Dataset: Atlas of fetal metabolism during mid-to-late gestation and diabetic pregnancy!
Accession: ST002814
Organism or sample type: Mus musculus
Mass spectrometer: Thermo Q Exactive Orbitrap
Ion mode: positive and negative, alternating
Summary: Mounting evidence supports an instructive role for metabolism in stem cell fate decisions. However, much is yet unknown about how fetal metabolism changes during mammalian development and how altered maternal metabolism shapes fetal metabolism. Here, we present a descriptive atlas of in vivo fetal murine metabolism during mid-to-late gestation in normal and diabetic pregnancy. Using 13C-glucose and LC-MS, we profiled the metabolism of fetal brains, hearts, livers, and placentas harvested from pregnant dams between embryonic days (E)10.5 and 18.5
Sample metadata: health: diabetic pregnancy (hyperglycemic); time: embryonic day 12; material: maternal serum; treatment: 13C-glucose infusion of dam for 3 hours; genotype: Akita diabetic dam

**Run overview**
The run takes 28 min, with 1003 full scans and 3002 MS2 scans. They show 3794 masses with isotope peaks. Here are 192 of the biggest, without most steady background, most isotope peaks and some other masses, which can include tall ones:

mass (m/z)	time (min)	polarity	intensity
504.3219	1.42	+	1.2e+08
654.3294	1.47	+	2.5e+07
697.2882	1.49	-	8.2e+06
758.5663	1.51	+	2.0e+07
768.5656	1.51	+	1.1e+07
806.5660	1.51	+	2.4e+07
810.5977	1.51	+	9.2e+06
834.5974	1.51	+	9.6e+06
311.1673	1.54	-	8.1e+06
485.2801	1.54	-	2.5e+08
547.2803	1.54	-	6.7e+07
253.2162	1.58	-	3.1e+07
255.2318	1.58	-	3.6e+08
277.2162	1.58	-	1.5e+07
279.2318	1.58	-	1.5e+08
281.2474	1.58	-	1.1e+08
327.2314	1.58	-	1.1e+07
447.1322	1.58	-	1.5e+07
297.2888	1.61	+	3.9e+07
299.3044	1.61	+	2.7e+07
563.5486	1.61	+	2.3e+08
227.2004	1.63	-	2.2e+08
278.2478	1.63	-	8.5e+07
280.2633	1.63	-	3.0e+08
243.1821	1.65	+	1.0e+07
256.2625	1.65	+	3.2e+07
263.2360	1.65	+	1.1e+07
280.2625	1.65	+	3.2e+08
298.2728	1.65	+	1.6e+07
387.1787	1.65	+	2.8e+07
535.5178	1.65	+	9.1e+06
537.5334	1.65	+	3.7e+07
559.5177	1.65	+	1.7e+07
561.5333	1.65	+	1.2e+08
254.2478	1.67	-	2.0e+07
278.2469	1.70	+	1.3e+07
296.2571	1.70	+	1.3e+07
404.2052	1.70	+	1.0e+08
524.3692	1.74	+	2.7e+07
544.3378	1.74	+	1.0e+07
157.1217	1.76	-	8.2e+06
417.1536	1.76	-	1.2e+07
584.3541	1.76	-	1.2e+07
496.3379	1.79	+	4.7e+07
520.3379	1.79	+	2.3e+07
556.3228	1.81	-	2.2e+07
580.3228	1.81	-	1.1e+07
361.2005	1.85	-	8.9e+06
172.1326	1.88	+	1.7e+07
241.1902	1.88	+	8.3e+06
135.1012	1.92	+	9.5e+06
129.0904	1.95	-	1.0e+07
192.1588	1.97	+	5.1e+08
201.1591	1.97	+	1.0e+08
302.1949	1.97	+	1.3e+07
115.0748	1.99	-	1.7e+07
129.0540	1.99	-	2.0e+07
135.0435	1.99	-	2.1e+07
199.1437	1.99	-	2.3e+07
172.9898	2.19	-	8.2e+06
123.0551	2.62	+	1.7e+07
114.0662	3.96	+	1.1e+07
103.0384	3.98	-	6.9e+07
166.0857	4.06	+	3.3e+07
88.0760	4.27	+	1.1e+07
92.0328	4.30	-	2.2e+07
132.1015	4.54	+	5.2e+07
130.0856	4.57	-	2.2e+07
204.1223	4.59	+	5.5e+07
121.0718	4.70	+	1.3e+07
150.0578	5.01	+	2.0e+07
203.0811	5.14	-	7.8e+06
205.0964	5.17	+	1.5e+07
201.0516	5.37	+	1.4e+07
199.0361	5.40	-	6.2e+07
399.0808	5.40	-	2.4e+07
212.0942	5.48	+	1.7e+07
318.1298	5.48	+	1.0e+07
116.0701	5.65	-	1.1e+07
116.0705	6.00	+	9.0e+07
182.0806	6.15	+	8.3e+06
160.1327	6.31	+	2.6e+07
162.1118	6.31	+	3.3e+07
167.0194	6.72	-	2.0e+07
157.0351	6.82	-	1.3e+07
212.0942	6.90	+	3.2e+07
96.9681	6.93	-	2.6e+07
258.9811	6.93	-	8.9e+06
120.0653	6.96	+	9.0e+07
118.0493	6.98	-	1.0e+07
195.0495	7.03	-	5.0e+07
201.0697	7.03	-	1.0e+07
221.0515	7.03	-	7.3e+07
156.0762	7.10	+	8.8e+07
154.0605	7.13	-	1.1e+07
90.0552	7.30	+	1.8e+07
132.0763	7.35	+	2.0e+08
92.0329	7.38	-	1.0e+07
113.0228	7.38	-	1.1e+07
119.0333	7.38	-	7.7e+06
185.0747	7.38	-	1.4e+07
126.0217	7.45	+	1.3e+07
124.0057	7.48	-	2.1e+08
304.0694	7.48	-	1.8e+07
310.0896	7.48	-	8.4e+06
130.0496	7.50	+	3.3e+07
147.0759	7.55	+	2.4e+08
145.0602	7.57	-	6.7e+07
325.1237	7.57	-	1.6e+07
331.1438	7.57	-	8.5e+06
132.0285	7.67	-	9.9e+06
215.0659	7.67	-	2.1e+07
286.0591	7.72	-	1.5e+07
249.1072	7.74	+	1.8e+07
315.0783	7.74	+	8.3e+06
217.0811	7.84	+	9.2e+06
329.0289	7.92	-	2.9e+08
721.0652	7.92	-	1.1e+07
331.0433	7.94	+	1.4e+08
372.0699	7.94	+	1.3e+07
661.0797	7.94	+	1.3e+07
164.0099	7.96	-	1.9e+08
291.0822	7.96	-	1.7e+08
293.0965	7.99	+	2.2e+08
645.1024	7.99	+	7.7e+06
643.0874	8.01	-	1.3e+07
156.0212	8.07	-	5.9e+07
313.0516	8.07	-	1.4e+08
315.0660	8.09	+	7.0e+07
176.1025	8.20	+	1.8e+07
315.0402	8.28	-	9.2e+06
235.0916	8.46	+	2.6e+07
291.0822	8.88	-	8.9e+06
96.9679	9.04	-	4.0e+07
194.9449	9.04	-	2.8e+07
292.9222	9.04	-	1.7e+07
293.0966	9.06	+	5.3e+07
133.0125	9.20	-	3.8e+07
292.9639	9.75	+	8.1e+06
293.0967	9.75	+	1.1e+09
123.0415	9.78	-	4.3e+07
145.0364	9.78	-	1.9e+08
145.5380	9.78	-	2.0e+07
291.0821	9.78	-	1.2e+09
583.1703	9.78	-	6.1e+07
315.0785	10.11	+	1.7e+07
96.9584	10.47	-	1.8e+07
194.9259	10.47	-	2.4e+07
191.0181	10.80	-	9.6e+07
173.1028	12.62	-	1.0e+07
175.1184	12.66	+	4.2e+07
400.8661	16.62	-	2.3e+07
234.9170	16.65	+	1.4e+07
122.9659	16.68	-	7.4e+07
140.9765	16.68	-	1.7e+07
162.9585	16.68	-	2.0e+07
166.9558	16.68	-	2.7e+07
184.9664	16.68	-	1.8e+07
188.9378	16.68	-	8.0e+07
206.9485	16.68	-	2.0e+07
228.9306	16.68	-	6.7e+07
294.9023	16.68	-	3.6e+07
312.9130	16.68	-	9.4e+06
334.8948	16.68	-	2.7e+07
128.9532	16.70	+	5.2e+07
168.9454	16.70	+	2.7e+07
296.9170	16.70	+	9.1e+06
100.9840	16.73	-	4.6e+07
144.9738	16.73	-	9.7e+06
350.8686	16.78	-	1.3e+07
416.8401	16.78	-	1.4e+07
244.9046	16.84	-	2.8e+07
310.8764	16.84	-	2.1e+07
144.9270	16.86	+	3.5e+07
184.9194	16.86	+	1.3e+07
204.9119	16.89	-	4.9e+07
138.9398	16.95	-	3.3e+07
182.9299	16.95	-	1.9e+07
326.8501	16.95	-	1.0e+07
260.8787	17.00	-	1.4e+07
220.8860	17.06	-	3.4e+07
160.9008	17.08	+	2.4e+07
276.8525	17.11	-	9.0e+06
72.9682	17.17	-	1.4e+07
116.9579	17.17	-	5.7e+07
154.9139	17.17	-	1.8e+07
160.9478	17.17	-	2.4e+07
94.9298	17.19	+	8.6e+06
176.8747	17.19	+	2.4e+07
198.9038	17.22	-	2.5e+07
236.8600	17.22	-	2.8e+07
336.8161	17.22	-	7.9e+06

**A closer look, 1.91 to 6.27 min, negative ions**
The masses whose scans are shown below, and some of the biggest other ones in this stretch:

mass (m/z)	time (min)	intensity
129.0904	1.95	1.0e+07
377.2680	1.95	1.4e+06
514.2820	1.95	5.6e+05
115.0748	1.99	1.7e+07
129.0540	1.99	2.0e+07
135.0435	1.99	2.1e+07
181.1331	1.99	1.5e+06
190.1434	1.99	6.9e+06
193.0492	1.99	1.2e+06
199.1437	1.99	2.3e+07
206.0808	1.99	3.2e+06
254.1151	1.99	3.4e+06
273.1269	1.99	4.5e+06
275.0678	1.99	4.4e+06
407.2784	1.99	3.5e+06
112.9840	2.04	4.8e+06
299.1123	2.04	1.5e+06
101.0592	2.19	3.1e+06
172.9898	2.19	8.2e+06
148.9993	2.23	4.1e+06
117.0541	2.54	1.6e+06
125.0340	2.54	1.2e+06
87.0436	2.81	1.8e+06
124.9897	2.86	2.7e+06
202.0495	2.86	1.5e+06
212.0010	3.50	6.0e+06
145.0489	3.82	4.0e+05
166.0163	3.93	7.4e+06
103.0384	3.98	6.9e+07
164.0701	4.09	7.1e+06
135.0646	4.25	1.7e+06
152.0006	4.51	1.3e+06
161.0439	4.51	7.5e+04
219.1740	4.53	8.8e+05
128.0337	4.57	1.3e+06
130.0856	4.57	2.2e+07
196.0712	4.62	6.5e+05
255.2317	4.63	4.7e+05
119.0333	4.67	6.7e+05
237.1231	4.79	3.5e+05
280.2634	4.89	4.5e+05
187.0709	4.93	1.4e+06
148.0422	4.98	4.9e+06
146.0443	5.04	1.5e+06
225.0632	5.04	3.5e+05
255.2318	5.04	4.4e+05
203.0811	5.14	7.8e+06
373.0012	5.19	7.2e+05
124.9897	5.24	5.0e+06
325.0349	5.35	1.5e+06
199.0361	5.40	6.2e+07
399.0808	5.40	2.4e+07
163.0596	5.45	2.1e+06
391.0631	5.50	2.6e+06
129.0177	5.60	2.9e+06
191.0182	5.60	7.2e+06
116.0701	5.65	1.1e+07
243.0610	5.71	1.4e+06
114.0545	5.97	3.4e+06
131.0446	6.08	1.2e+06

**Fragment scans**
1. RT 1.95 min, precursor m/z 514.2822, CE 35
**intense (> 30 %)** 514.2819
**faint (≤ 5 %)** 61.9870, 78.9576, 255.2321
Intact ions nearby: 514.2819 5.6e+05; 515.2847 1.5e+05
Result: Best ion formula, uncertain: C26H44NO7S-. This scan alone may not settle the call. Confidence 0.71.
Assigned peaks: m/z 514.2819 C26H44NO7S- precursor; m/z 255.2321 C16H31O2-

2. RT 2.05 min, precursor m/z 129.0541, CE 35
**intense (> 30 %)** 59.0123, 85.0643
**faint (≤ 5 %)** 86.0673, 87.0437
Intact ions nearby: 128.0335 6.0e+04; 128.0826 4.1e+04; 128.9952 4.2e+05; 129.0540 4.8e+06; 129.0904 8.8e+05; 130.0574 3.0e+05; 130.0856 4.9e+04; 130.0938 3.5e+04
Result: The ion is C6H9O3-.

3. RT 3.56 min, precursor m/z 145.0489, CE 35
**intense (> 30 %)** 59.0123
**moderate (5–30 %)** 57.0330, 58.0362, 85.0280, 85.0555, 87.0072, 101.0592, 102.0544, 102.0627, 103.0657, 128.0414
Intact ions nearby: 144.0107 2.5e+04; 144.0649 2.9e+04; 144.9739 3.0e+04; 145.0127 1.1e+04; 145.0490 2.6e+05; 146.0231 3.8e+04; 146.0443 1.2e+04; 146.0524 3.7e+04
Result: Best ion formula, uncertain: C6H9O4-. The call may need more than this one scan. Much of the strong signal is not assigned to this ion.

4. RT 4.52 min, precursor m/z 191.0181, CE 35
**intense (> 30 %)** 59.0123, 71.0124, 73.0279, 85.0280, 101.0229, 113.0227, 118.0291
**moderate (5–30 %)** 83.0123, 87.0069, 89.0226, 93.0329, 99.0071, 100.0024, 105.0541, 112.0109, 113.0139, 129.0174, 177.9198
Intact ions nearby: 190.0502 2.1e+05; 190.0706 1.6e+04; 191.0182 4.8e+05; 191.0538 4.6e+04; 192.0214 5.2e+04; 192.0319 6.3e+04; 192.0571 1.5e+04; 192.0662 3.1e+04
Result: Best ion formula, uncertain: C6H7O7-. This scan alone may not settle the call. Much of the strong signal is not assigned to this ion.

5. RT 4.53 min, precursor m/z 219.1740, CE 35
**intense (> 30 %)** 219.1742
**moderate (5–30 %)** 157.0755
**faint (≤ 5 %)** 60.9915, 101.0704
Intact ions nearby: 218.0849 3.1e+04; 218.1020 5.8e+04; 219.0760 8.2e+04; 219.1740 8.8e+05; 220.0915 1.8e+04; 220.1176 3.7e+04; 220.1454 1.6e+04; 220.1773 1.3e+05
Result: Best ion formula, uncertain: C15H23O-. This scan alone may not settle the call.

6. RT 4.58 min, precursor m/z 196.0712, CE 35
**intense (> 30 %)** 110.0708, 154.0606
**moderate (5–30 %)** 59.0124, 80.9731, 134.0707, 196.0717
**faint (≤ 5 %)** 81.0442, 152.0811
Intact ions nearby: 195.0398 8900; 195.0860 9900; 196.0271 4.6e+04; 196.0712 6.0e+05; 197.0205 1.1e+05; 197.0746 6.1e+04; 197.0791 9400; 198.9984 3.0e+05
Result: Tentatively N-Acetylhistidine, CC(=O)NC(Cc1cnc[nH]1)C(=O)O (C8H11N3O3, [M-H]-).

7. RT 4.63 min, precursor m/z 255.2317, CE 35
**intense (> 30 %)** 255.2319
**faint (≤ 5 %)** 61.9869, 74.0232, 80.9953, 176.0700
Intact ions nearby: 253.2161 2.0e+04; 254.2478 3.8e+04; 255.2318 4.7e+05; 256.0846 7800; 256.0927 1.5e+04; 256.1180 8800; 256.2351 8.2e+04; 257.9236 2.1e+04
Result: Best ion formula, uncertain: C16H31O2-.

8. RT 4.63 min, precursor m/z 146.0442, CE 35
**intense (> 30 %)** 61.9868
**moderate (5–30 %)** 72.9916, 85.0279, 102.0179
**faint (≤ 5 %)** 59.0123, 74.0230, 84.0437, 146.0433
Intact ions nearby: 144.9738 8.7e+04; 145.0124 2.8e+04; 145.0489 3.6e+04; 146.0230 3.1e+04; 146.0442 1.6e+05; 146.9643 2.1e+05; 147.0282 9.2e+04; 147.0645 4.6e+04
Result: The ion is C5H8NO4-. This scan alone may not settle the call. Much of the strong signal is not assigned to this ion.

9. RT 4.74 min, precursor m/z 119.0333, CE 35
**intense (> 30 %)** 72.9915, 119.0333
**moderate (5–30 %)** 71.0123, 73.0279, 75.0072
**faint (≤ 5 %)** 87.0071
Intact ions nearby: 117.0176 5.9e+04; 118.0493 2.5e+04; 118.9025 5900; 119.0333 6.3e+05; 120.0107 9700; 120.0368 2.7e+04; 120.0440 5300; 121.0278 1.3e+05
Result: Precursor loses CH2O2 to 73.0279, C2H6O to 72.9915.

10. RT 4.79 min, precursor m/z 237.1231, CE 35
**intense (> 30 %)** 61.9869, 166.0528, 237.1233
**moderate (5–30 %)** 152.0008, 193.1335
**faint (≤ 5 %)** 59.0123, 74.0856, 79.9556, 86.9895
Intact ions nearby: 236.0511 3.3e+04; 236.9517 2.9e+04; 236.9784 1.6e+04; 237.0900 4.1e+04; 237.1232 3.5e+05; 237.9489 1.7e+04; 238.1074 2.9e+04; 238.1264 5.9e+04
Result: Best ion formula, uncertain: C12H17N2O3-. This scan alone may not settle the call.

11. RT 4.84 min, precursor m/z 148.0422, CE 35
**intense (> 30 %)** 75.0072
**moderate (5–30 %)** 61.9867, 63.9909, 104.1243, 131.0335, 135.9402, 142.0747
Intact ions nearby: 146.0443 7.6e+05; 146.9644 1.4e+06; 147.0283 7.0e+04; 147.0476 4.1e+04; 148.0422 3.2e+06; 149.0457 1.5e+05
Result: The ion is C5H10NO2S-. This scan alone may not settle the call. Much of the strong signal is not assigned to this ion.

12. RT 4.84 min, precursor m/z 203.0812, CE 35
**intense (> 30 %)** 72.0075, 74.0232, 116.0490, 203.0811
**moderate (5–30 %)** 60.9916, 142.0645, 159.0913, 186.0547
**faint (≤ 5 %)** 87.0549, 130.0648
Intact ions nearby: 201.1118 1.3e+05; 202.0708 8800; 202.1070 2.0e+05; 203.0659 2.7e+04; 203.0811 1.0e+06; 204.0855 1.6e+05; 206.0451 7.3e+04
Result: Best ion formula, uncertain: C11H11N2O2-. The call may need more than this one scan. Much of the strong signal is not assigned to this ion.

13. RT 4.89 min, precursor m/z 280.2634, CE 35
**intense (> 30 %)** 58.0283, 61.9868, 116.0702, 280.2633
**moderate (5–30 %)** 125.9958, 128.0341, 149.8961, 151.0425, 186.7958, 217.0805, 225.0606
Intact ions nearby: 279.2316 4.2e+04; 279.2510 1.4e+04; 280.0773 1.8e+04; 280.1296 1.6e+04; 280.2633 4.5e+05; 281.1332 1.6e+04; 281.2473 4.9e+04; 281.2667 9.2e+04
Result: Best ion formula, uncertain: C18H34NO-. This scan alone may not settle the call.

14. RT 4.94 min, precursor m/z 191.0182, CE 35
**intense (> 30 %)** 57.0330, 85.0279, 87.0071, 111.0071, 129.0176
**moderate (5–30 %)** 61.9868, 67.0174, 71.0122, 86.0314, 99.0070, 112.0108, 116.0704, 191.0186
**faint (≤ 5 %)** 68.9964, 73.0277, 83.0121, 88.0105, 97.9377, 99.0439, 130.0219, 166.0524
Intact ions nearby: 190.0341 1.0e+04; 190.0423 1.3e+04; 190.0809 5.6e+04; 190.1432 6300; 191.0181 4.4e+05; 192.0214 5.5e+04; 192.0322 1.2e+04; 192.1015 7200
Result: The ion is C6H7O7-. Much of the strong signal is not assigned to this ion.

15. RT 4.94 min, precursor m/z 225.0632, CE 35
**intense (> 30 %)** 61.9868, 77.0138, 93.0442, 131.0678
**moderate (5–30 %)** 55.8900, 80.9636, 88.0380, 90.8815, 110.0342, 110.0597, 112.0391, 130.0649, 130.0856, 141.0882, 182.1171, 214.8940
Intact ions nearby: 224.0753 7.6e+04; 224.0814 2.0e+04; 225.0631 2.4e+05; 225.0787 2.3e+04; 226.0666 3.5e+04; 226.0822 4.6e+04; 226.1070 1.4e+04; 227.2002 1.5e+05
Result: The ion is C11H10N2NaO2-. Another ion of the same compound would help confirm this. Much of the strong signal is not assigned to this ion.

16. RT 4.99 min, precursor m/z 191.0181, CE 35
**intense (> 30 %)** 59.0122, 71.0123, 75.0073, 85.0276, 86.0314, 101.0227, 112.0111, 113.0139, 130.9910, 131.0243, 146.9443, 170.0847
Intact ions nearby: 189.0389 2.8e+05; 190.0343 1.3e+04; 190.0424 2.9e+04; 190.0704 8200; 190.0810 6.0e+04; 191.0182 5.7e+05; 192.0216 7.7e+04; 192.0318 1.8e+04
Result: The ion is C6H7O7-. This scan alone may not settle the call. Much of the strong signal is not assigned to this ion.

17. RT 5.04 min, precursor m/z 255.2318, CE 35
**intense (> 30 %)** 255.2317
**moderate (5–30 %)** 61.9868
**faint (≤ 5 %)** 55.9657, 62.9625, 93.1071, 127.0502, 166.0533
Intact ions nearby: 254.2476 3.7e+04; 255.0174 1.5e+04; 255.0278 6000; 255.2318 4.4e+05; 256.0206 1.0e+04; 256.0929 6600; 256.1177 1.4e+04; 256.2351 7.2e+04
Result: Best ion formula, uncertain: C16H31O2-.

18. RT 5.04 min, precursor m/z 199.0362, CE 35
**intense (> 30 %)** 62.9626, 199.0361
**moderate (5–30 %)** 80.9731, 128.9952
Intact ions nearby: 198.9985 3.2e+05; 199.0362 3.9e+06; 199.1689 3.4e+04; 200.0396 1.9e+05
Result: Best ion formula, uncertain: C5H12O6P-. Much of the strong signal is not assigned to this ion.

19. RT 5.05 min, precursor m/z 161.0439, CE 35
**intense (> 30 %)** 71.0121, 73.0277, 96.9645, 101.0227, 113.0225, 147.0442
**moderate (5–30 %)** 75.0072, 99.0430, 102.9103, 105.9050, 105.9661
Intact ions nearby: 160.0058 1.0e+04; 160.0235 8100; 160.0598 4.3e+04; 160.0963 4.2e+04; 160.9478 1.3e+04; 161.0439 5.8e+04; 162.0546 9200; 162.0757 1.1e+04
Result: Best ion formula, uncertain: C6H9O5-. Much of the strong signal is not assigned to this ion.

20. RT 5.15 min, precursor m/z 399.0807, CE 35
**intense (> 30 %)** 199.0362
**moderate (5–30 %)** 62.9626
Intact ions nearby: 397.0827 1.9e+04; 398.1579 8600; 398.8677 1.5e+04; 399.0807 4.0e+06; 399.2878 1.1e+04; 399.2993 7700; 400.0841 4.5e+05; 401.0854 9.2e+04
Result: Possibly a dimer of the ion at 199.0362. Formula candidates: C19H15N2O8- 0.10; C21H20O4PS- 0.10.

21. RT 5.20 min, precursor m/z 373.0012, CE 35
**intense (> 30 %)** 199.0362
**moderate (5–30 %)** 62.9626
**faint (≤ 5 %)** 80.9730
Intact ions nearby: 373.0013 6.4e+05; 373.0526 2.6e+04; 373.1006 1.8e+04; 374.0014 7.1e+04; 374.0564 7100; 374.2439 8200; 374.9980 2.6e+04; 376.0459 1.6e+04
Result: Formula candidates: C9H15N2O8P2S- 0.08.

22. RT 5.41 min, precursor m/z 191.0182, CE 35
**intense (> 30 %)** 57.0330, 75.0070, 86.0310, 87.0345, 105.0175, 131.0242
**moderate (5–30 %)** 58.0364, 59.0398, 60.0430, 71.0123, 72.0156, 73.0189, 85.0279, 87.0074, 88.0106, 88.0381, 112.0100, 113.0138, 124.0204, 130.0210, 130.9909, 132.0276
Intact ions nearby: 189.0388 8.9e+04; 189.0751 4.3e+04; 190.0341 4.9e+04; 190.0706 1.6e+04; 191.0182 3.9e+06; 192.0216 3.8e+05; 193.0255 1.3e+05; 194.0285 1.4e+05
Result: Best ion formula, uncertain: C6H7O7-. This scan alone may not settle the call. Much of the strong signal is not assigned to this ion.

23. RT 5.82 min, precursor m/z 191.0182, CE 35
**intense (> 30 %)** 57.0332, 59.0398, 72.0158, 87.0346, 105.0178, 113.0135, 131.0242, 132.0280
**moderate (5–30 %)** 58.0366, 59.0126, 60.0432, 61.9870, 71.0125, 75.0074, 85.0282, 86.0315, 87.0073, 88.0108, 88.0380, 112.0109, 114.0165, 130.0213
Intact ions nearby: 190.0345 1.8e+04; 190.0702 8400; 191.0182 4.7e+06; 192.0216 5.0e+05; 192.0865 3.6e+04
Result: Best ion formula, uncertain: C6H7O7-. This scan alone may not settle the call. Much of the strong signal is not assigned to this ion.

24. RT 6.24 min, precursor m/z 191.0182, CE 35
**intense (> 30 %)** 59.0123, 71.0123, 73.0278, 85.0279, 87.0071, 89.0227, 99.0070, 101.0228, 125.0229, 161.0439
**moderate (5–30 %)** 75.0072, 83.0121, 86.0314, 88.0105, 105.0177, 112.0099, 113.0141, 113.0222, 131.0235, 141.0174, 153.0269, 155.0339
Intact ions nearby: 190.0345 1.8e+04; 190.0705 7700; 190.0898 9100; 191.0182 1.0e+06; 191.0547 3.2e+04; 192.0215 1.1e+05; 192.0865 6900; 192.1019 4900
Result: Best ion formula, uncertain: C6H7O7-. This scan alone may not settle the call. Much of the strong signal is not assigned to this ion.

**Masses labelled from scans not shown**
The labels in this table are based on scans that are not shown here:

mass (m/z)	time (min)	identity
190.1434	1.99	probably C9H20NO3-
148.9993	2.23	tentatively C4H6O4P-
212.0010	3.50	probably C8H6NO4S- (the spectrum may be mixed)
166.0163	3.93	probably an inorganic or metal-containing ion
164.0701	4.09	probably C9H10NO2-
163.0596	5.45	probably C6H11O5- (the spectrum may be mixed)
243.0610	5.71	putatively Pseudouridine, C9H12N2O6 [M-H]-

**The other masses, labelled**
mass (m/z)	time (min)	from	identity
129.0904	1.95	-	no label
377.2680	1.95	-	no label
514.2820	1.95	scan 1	tentatively C26H44NO7S-
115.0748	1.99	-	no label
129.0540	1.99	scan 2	probably C6H9O3-
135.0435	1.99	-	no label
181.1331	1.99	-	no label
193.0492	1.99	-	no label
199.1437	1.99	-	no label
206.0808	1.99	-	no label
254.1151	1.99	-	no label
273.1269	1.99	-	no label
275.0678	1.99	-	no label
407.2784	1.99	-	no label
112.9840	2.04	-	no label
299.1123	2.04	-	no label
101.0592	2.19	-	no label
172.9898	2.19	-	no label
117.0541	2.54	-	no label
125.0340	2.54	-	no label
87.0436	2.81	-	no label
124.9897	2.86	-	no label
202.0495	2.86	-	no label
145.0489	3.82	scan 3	tentatively C6H9O4- (the spectrum may be mixed)
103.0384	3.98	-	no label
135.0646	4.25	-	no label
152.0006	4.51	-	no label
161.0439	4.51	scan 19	tentatively C6H9O5- (the spectrum may be mixed)
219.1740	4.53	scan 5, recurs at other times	tentatively C15H23O- (perhaps background, or a peak's tail)
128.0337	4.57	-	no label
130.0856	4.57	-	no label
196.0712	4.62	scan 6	tentatively N-Acetylhistidine, C8H11N3O3 [M-H]-
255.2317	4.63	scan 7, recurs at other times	tentatively C16H31O2- (perhaps background, or a peak's tail)
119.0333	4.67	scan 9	no label
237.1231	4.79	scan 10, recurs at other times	tentatively C12H17N2O3- (perhaps background, or a peak's tail)
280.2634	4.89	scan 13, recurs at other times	tentatively C18H34NO- (perhaps background, or a peak's tail)
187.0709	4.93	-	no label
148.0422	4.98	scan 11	probably C5H10NO2S- (the spectrum may be mixed)
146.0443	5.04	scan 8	probably C5H8NO4- (the spectrum may be mixed)
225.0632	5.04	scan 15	probably C11H10N2NaO2- (the spectrum may be mixed)
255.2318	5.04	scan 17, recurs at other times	tentatively C16H31O2- (perhaps background, or a peak's tail)
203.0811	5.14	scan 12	tentatively C11H11N2O2- (the spectrum may be mixed)
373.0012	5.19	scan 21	no label
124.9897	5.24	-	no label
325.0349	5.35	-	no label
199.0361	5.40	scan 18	tentatively C5H12O6P- (the spectrum may be mixed)
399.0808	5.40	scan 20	no label
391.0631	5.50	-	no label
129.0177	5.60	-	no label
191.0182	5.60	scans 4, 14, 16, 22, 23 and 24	tentatively C6H7O7- (the spectrum may be mixed)
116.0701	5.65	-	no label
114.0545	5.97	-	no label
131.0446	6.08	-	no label